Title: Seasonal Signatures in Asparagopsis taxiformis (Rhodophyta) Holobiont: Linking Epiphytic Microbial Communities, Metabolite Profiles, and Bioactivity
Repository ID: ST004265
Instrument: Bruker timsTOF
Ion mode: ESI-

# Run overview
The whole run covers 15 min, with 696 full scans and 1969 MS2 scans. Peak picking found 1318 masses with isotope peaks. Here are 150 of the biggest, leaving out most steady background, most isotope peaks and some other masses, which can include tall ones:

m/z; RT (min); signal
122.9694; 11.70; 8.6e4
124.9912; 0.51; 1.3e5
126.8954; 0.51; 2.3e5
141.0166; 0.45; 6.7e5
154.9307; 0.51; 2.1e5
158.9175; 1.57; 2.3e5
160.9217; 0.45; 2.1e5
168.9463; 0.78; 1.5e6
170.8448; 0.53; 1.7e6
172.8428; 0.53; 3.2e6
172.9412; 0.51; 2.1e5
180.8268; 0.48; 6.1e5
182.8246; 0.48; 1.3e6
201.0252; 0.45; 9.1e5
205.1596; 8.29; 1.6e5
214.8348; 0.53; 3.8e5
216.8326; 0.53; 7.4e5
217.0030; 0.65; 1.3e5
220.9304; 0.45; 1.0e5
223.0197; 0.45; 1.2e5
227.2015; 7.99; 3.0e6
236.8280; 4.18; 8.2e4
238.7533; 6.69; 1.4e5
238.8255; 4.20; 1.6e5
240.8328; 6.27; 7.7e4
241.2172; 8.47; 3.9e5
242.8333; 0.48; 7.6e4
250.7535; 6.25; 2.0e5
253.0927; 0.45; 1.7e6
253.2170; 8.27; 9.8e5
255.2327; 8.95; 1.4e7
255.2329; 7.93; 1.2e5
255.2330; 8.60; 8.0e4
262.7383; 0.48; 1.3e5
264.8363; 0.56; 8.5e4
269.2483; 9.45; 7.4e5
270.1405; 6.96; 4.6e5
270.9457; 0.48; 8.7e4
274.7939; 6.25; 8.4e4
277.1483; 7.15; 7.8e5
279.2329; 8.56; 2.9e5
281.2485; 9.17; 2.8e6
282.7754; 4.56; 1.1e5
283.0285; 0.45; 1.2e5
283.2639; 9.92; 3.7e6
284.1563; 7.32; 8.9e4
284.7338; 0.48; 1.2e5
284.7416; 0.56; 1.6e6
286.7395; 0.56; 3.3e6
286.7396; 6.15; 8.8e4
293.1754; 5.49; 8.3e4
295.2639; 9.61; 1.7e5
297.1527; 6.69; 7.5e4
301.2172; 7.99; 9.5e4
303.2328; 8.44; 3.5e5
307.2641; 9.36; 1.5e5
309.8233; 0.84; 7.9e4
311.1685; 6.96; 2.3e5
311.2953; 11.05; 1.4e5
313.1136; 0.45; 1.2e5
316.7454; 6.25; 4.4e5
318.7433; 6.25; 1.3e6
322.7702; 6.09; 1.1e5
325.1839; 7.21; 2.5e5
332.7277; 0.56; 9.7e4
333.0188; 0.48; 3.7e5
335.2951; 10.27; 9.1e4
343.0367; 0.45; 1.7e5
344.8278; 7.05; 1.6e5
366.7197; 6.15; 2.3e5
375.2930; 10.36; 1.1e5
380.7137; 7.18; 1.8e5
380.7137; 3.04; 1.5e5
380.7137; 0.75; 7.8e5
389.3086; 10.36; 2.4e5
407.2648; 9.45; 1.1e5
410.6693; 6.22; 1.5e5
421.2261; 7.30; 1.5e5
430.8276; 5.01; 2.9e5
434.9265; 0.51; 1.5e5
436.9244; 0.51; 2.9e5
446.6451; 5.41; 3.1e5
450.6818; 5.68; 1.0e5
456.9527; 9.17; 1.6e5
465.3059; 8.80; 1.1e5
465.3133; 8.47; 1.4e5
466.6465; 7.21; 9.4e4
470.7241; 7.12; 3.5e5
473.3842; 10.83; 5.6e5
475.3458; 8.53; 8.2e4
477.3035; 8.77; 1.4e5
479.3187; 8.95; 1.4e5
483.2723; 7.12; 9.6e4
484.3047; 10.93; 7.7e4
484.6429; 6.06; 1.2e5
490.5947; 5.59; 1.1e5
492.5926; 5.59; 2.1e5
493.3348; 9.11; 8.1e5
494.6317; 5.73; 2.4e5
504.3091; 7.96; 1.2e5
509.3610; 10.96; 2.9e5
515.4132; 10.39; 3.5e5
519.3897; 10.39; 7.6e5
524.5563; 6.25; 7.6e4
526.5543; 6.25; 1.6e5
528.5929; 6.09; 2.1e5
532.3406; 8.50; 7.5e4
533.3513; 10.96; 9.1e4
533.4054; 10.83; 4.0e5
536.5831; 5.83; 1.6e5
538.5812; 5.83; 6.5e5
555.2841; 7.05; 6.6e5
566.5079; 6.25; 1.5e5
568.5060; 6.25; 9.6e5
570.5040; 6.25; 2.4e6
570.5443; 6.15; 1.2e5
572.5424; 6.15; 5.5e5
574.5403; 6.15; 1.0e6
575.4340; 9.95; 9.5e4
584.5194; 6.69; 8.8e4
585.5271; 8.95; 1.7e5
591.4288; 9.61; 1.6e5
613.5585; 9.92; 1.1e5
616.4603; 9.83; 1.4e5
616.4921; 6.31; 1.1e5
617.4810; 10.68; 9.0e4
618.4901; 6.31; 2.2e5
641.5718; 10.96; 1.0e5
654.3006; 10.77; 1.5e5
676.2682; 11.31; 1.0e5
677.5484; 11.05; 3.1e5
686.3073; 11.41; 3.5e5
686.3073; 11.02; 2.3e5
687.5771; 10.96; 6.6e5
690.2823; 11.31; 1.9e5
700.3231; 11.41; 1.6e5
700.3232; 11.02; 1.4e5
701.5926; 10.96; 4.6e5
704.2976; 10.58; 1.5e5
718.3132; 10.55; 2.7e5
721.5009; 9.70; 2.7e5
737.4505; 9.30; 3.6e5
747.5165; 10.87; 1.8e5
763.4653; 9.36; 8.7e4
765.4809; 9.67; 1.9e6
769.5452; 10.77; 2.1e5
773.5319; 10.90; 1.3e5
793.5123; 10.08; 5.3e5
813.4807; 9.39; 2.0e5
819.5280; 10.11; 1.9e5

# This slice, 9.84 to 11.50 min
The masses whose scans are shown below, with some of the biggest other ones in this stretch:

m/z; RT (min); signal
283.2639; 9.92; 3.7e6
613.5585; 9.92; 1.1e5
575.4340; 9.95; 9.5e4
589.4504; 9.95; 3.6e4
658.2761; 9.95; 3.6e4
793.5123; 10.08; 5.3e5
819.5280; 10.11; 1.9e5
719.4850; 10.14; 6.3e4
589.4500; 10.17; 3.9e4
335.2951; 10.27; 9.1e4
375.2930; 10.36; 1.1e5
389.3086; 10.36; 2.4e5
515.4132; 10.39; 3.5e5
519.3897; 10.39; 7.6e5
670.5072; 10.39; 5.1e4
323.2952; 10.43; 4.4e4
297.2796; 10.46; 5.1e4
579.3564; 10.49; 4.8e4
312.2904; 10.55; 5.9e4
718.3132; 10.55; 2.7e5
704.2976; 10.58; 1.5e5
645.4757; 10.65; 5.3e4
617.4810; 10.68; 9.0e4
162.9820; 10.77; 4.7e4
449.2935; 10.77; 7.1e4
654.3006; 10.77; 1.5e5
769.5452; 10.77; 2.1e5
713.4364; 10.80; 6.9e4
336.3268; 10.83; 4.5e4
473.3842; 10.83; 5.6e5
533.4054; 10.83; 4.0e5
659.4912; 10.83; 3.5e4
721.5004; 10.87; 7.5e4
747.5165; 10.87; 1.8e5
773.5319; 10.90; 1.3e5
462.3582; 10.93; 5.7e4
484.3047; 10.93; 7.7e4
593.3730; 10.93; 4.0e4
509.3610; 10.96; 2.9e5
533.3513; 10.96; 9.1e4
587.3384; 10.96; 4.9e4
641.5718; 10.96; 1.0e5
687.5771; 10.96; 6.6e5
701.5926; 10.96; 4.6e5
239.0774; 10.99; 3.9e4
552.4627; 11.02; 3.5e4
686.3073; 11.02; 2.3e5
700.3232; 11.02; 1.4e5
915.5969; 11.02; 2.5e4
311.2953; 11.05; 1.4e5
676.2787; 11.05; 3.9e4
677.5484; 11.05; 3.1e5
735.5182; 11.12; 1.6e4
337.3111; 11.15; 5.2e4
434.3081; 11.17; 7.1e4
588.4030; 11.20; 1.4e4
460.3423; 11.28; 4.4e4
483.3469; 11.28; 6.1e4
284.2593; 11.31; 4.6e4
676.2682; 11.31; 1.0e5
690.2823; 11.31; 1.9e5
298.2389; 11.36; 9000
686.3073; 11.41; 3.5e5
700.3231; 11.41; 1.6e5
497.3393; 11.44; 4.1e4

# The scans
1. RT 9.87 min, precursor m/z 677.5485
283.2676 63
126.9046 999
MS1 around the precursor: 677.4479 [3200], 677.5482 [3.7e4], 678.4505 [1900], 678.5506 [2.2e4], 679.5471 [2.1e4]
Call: Reads as inorganic or metal-containing ion. A better scan would help confirm this.

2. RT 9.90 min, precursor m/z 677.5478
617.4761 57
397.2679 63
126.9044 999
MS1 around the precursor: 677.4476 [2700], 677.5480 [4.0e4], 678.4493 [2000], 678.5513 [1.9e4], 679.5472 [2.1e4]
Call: Reads as inorganic or metal-containing ion. A better scan would help confirm this.

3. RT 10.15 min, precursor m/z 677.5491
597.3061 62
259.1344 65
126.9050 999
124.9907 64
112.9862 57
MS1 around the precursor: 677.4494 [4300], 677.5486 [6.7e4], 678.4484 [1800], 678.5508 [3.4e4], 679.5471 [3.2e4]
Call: Reads as inorganic or metal-containing ion. A better scan would help confirm this.

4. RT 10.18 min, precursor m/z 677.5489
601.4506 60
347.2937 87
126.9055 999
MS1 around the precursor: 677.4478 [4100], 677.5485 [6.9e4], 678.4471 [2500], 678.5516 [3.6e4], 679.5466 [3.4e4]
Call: Best ion formula, uncertain: C39H78ClO6-. This ion alone may not settle the call. Much of the strong signal is not assigned to this ion.

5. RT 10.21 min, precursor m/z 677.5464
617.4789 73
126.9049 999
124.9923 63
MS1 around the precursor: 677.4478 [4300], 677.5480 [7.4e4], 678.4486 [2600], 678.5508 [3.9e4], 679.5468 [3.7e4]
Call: Reads as inorganic or metal-containing ion. A better scan would help confirm this.

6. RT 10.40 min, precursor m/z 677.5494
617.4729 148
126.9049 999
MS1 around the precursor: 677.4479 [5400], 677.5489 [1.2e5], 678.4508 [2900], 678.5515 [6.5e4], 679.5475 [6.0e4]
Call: Reads as inorganic or metal-containing ion. A better scan would help confirm this.

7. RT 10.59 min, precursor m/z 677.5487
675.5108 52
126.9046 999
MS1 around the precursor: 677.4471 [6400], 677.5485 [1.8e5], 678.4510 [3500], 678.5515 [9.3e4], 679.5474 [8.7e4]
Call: Reads as inorganic or metal-containing ion. A better scan would help confirm this.

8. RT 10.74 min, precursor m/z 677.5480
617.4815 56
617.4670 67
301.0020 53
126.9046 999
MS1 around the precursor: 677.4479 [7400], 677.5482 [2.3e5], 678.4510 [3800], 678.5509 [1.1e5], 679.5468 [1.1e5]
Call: Reads as inorganic or metal-containing ion. A better scan would help confirm this.

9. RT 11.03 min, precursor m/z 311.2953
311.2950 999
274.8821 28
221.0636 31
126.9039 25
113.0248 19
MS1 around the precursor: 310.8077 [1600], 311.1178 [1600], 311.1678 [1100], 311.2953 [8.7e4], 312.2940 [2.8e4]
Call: Ion formula C20H39O2-; adduct and structure open. A better scan would help confirm this.

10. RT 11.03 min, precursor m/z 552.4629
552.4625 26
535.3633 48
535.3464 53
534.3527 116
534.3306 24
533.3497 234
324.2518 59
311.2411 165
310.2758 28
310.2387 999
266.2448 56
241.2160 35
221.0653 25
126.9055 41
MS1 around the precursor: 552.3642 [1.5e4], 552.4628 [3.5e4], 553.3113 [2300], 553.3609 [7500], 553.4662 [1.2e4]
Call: C33H62NO5-; most likely C33H63NO5 as [M-H]-. No structure assigned. Class: Carboxylic acids and derivatives.
Ranked candidates for C33H63NO5 [M-H]-: Topostin B-553, CCCCCCCCCCCCCC(CC(=O)NCC(=O)O)OC(=O)CCCCCCCCCCCC(C)C: 0.08 | NAGly 15:0/16:0, CCCCCCCCCCCCCCC(=O)OC(CCCCCCCC)CCCCCCC(=O)NCC(=O)O: 0.07 | CC(C)CCCCCCCCCCCC(=O)OC(CCCCCCCCCCC(C)C)CC(=O)NCC(=O)O: 0.05 | not listed: 0.80

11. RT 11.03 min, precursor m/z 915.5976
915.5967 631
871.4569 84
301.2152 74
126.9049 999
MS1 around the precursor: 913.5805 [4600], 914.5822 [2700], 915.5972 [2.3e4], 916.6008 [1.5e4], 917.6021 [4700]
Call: Best ion formula, uncertain: C56H83O10-. A better scan would help confirm this. Much of the strong signal is not assigned to this ion.

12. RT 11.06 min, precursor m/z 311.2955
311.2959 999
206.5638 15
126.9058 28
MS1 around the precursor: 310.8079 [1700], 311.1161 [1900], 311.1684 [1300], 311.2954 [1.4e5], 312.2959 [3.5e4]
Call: Ion formula C20H39O2-; adduct and structure open. A better scan would help confirm this.

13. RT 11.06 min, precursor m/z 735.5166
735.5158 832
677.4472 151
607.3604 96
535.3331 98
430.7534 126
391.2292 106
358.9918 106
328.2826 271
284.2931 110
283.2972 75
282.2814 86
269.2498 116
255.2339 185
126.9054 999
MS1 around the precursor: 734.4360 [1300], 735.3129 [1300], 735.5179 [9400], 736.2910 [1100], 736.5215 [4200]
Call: Best ion formula, uncertain: C39H76O10P-. A better scan would help confirm this. Much of the strong signal is not assigned to this ion.

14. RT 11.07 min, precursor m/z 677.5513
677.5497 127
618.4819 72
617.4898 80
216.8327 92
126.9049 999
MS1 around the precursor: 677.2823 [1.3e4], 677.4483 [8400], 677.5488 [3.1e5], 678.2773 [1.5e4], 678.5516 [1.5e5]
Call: Reads as inorganic or metal-containing ion. A better scan would help confirm this.

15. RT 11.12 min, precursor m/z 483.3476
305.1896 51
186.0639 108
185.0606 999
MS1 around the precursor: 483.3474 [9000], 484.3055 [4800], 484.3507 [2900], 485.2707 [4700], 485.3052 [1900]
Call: C31H47O4-; most likely C31H48O4 as [M-H]-. No structure assigned. Class: Prenol lipids.

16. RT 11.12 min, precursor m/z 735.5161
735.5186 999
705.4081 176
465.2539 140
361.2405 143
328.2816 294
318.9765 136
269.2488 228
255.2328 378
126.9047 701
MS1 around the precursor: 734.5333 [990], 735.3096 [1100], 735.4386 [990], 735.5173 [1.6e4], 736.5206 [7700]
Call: Best ion formula, uncertain: C39H76O10P-. A better scan would help confirm this.

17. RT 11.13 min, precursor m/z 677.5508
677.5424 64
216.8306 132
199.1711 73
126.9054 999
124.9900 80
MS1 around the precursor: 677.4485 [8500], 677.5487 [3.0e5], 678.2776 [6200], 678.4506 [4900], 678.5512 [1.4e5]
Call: Reads as inorganic or metal-containing ion. A better scan would help confirm this.

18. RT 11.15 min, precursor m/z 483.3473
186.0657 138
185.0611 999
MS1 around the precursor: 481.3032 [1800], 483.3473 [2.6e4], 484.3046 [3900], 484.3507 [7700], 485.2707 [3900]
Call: C31H47O4-; most likely C31H48O4 as [M-H]-. No structure assigned. A better scan would help confirm this.

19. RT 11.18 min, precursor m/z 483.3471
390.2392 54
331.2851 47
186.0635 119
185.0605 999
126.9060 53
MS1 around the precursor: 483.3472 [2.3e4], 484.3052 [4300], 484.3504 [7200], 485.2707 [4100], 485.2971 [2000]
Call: C31H47O4-; most likely C31H48O4 as [M-H]-. No structure assigned. Class: Prenol lipids. A better scan would help confirm this.

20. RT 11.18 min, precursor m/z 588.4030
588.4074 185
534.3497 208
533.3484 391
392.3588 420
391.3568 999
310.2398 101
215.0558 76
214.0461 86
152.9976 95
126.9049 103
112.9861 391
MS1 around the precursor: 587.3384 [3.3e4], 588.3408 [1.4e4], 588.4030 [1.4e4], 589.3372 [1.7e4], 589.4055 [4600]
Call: Tentatively the lipid LPE 26:2 (C31H60NO7P, [M-H]-). The spectrum may be mixed.

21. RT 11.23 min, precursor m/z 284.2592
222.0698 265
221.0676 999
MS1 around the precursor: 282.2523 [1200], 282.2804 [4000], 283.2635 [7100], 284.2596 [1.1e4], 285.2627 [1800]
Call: Best ion formula, uncertain: C17H34NO2-. A better scan would help confirm this. Much of the strong signal is not assigned to this ion.

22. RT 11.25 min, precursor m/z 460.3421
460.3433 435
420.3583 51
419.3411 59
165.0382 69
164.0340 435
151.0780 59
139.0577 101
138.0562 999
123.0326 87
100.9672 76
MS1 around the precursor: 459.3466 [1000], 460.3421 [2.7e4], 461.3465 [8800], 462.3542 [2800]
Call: Ion formula C28H46NO4-; adduct and structure open. A better scan would help confirm this.
Ranked candidates for C28H47NO4 [M-H]-: CC(=CCOC(=O)CCC1=C(C)C(O)=NC1=O)CCCC(C)CCCC(C)CCCC(C)C: 0.22 | not listed: 0.78

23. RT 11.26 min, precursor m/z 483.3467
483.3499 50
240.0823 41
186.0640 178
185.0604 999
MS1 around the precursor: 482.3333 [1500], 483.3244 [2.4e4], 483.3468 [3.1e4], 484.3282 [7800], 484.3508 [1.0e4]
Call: C31H47O4-; most likely C31H48O4 as [M-H]-. No structure assigned. Class: Prenol lipids.
Ranked candidates for C31H48O4 [M-H]-: CC1=C(CC(O)C(C)(O)CCCC(C)CCCC(C)CCCC(C)C)C(=O)c2ccccc2C1=O (in silico): 0.13 | CC1=C(CC(OO)C(C)CCCC(C)CCCC(C)CCCC(C)C)C(=O)c2ccccc2C1=O: 0.04 | not listed: 0.83

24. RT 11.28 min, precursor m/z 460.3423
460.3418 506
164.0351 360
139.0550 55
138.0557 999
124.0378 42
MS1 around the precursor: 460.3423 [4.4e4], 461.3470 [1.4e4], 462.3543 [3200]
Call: Fragments: 164.0351 C8H6NO3-, 139.0550 C11H7-, 138.0557 C7H8NO2-. Best ion formula, uncertain: C28H46NO4-.
Ranked candidates for C28H47NO4 [M-H]-: CC(=CCOC(=O)CCC1=C(C)C(O)=NC1=O)CCCC(C)CCCC(C)CCCC(C)C: 0.45 | not listed: 0.55

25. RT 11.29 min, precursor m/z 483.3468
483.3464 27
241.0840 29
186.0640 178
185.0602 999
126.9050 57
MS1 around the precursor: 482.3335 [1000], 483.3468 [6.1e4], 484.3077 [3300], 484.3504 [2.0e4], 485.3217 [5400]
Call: Ion formula C31H47O4-; adduct and structure open. A better scan would help confirm this.

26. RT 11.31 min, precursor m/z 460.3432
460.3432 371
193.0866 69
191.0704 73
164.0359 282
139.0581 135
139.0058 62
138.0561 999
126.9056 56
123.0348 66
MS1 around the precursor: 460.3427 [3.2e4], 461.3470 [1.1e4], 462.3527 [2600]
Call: Assigned ions: 193.0866 C11H13O3-, 164.0359 C8H6NO3-, 138.0561 C7H8NO2-. Best ion formula, uncertain: C28H46NO4-.
Ranked candidates for C28H47NO4 [M-H]-: CC(=CCOC(=O)CCC1=C(C)C(O)=NC1=O)CCCC(C)CCCC(C)CCCC(C)C: 0.45 | not listed: 0.55

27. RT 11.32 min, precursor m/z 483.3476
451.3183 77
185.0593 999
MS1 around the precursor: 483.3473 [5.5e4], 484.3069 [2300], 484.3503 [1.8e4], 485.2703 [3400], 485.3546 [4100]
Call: Ion formula C31H47O4-; adduct and structure open. A better scan would help confirm this.

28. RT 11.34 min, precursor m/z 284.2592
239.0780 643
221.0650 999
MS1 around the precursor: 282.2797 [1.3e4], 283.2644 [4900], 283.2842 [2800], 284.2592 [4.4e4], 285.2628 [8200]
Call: Best ion formula, uncertain: C17H34NO2-. A better scan would help confirm this. Much of the strong signal is not assigned to this ion.

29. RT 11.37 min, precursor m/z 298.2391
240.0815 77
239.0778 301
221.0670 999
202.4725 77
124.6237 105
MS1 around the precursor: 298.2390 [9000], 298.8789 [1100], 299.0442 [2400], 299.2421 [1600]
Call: Best ion formula, uncertain: C17H32NO3-. Much of the strong signal is not assigned to this ion.

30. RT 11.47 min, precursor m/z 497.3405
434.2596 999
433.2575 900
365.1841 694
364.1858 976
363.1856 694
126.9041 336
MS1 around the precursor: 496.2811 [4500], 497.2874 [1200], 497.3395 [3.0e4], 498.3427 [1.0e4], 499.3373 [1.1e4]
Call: Best ion formula, uncertain: C29H50ClO4-. This ion alone may not settle the call. Much of the strong signal is not assigned to this ion.

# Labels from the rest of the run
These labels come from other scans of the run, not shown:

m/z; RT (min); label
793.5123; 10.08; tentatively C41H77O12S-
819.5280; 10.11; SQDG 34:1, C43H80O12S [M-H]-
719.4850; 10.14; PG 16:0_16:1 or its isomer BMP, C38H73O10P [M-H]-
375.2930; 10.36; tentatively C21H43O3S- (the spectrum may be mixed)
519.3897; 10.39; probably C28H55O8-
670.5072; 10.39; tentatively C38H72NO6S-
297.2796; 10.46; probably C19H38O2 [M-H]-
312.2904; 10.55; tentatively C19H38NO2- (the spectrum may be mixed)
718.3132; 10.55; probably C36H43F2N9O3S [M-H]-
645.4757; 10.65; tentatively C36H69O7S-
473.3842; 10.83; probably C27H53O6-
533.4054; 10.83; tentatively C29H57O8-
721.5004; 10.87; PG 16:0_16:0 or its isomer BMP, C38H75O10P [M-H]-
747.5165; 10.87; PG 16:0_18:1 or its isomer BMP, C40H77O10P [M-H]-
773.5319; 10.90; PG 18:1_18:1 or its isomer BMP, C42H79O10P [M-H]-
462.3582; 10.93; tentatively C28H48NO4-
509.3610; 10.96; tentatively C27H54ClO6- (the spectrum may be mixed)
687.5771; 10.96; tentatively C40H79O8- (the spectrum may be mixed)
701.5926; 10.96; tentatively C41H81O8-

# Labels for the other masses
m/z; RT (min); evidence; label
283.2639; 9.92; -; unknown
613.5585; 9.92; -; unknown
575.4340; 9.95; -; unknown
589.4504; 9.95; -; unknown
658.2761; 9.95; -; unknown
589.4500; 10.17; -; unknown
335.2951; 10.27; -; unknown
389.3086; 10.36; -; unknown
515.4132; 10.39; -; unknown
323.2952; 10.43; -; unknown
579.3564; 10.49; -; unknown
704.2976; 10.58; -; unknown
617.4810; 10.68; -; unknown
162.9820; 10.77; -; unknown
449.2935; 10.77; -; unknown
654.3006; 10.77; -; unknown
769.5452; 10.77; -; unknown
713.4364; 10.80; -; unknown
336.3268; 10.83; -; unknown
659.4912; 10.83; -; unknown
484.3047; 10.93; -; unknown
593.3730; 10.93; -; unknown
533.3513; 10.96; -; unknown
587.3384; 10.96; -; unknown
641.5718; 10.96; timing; probably [M-H]- of the molecule that gives 687.5771 (tentatively C39H78O6)
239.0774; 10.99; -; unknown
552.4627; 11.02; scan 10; probably C33H63NO5 [M-H]-
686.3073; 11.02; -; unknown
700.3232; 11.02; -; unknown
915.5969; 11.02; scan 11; tentatively C56H83O10- (the spectrum may be mixed)
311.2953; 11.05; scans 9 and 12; probably C20H39O2-
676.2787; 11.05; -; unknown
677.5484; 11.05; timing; probably [M+Cl]- of the molecule that gives 687.5771 (tentatively C39H78O6)
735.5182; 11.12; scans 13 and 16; tentatively C39H76O10P- (the spectrum may be mixed)
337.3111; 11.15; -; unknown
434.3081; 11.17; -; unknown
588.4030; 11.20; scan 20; tentatively LPE 26:2, C31H60NO7P [M-H]- (the spectrum may be mixed)
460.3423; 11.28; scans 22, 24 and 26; probably C28H46NO4-
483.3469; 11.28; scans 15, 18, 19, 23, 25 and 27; probably C31H48O4 [M-H]-
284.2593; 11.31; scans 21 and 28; tentatively C17H34NO2- (the spectrum may be mixed)
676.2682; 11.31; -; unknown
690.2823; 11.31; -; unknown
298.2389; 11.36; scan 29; tentatively C17H32NO3- (the spectrum may be mixed)
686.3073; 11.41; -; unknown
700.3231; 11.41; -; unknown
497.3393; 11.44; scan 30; tentatively C29H50ClO4- (the spectrum may be mixed)

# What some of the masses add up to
- At 10.96 min, 3 masses probably come from one molecule, C39H78O6: 687.5771 [M+HCOO]-, 641.5718 [M-H]- and 677.5484 [M+Cl]-.